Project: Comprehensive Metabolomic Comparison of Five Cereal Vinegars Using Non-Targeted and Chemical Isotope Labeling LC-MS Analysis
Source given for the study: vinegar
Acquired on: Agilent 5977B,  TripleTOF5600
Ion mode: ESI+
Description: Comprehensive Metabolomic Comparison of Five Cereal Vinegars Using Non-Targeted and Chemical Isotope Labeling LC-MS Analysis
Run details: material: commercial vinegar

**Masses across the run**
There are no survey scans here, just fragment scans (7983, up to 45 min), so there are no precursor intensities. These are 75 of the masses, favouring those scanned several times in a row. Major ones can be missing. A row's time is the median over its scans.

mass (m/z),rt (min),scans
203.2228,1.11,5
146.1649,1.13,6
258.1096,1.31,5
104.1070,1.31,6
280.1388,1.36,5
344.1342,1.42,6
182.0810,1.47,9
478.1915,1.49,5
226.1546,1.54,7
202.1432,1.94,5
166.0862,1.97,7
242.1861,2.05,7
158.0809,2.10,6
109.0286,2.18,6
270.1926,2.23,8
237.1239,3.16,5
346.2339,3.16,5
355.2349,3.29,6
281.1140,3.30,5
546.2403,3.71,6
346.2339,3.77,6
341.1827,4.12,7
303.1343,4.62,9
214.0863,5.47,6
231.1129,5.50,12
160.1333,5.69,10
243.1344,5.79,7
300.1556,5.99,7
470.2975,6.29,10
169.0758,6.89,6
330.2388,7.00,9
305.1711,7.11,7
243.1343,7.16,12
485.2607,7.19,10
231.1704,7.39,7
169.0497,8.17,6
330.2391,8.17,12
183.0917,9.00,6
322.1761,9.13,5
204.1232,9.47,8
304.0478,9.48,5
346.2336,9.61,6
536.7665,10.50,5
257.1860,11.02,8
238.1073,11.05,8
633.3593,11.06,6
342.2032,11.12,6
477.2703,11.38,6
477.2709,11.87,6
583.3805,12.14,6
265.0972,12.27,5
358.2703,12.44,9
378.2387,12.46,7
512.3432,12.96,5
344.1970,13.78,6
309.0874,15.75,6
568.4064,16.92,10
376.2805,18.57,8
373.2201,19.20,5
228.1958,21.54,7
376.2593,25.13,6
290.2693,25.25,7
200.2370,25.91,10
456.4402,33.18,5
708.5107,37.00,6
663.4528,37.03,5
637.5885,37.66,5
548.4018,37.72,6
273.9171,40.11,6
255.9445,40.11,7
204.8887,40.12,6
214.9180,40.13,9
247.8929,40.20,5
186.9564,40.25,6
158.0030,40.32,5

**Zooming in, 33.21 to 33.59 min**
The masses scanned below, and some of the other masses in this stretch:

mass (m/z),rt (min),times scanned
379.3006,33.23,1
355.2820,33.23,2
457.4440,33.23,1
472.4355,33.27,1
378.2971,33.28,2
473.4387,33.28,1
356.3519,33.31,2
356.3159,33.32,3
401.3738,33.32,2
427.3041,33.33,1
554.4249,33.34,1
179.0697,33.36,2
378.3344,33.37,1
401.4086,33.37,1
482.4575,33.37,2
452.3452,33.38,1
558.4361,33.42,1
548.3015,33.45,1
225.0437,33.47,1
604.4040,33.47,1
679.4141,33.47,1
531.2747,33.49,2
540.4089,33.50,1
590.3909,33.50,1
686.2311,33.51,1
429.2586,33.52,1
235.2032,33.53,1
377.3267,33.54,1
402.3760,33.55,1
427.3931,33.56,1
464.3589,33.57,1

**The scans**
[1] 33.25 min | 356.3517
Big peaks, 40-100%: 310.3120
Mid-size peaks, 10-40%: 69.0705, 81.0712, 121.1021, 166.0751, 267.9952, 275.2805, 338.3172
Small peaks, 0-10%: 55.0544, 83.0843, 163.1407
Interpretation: The ion is C22H46NO2+.
Peaks: 310.3120 C20H40NO+ (C2H6O lost); 121.1021 C9H13+; 81.0712 C6H9+; 69.0705 C5H9+; 55.0544 C4H7+

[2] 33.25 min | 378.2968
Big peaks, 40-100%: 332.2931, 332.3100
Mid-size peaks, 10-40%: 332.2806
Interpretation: Tentative composition C21H41NNaO3+.
Peaks: 332.2931 C20H39NNaO+ (CH2O2 lost)

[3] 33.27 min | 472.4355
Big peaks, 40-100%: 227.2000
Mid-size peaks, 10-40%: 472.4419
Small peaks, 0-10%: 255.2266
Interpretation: Tentatively 2-dodecanoyloxyethyl tetradecanoate, CCCCCCCCCCCCCC(=O)OCCOC(=O)CCCCCCCCCCC or a related isomer (C28H54O4, [M+NH4]+). Likely class: Fatty Acyls.
Peaks: 472.4419 precursor; 227.2000 C14H27O2+

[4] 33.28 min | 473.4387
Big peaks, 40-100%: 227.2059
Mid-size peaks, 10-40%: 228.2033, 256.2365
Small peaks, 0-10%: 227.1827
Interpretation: Tentative composition C28H58NO4+. The selected precursor is its M+1 isotope peak.

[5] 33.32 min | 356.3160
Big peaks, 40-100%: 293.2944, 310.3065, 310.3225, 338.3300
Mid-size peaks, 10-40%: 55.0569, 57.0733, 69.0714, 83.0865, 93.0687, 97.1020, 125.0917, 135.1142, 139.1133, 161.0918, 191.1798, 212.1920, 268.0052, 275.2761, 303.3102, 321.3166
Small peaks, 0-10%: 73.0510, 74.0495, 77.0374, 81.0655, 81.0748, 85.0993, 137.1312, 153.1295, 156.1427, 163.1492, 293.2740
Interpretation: Tentative composition C21H42NO3+.

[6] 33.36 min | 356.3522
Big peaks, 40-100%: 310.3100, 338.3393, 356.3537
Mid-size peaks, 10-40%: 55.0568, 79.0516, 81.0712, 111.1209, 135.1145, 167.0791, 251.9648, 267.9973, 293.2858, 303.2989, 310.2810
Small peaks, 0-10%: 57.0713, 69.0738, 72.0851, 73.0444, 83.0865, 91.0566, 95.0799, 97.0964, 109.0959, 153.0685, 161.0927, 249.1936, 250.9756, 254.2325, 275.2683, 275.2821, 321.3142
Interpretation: Ion C22H46NO2+, likely [M+H]+ of C22H45NO2; structure open.

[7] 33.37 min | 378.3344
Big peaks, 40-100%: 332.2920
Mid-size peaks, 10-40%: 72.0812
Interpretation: Elutes with scan 6, and the two masses fit one molecule, C22H45NO2, as [M+H]+ there and [M+Na]+ here. The ion is then C22H45NNaO2+.
Peaks: 332.2920 C20H39NNaO+ (C2H6O lost); 72.0812 C4H10N+

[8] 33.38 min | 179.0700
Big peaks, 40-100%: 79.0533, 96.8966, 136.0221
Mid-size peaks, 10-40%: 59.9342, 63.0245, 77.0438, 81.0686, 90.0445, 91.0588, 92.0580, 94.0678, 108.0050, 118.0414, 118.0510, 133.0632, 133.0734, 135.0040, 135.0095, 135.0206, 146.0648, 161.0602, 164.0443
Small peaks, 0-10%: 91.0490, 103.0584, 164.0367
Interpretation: Ion C10H11O3+, likely [M+H]+ of C10H10O3; structure open. Much of the strong signal is not assigned to this ion.

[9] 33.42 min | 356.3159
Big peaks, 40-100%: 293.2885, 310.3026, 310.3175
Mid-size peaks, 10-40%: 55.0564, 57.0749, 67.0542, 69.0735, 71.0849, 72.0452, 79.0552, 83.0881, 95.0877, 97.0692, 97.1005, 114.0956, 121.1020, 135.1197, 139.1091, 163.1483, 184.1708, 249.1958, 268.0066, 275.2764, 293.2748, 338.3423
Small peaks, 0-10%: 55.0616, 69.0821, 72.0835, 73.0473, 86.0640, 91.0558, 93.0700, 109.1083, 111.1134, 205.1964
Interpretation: The ion is C21H42NO3+. Much of the strong signal is not assigned to this ion.

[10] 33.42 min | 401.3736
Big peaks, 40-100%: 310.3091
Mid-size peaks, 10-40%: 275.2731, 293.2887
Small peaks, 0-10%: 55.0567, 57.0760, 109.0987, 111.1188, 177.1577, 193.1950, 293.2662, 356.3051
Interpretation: Tentative composition C23H49N2O3+.
Peaks: 310.3091 C20H40NO+ (C3H9NO2 lost); 275.2731 C20H35+; 193.1950 C14H25+

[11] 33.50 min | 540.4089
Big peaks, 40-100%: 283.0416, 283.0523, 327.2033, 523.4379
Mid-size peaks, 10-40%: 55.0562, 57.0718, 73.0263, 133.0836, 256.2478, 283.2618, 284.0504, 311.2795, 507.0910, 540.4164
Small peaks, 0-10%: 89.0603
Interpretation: Tentative composition C27H58NO9+. This spectrum alone may not be enough to confirm it.

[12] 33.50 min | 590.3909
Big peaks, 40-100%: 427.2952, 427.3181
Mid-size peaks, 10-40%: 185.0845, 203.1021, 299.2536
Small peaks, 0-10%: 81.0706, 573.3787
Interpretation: Tentative composition C30H56NO10+. This scan alone may not settle the call.
Peaks: 427.2952 C23H41NO6+•; 185.0845 C12H11NO+•; 81.0706 C6H9+

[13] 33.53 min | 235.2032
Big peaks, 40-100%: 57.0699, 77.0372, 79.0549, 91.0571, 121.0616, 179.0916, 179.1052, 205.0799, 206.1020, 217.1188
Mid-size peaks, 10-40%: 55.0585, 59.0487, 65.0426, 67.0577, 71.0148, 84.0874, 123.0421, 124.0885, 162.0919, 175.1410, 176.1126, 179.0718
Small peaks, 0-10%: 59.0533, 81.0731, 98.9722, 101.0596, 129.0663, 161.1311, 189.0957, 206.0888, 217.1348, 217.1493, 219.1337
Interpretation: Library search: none. No formula scored well. Low-mass fragments fit 59.0487 C3H7O+, 57.0699 C4H9+.

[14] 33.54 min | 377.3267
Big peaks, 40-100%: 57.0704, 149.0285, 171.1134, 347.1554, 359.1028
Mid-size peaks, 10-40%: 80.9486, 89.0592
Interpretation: Tentative composition C21H45O5+. This spectrum alone may not be enough to confirm it.

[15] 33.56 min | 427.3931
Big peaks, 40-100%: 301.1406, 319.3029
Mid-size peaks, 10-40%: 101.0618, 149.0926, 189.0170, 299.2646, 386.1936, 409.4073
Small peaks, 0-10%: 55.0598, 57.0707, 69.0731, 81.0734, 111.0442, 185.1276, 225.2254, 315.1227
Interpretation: Tentative composition C30H51O+.

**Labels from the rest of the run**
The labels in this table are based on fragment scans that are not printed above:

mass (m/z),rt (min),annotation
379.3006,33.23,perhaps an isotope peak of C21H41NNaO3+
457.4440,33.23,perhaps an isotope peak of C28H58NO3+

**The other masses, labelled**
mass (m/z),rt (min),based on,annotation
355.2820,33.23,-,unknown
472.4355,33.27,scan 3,"tentatively 2-dodecanoyloxyethyl tetradecanoate or an isomer, C28H54O4 [M+NH4]+"
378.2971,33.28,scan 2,tentatively C21H41NNaO3+
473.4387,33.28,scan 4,perhaps an isotope peak of C28H58NO4+
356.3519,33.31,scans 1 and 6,probably C22H45NO2 [M+H]+
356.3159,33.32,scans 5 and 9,tentatively C21H42NO3+
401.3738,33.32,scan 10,tentatively C23H49N2O3+
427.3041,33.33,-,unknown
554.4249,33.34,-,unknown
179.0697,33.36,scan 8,probably C10H10O3 [M+H]+ (the spectrum may be mixed)
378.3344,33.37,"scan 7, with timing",probably [M+Na]+ of the molecule that gives 356.3519 (C22H45NO2)
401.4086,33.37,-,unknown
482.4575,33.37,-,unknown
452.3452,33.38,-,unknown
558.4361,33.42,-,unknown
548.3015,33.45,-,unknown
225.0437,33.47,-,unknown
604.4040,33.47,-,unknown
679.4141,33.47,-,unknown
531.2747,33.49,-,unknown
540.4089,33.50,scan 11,tentatively C27H58NO9+
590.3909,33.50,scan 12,tentatively C30H56NO10+
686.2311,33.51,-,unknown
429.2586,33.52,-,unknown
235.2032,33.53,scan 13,unknown
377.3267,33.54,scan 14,tentatively C21H45O5+
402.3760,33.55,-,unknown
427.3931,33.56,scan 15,tentatively C30H51O+
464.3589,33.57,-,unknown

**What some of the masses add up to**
- At 33.31 min, 2 masses probably come from one molecule, C22H45NO2: 356.3519 [M+H]+ and 378.3344 [M+Na]+.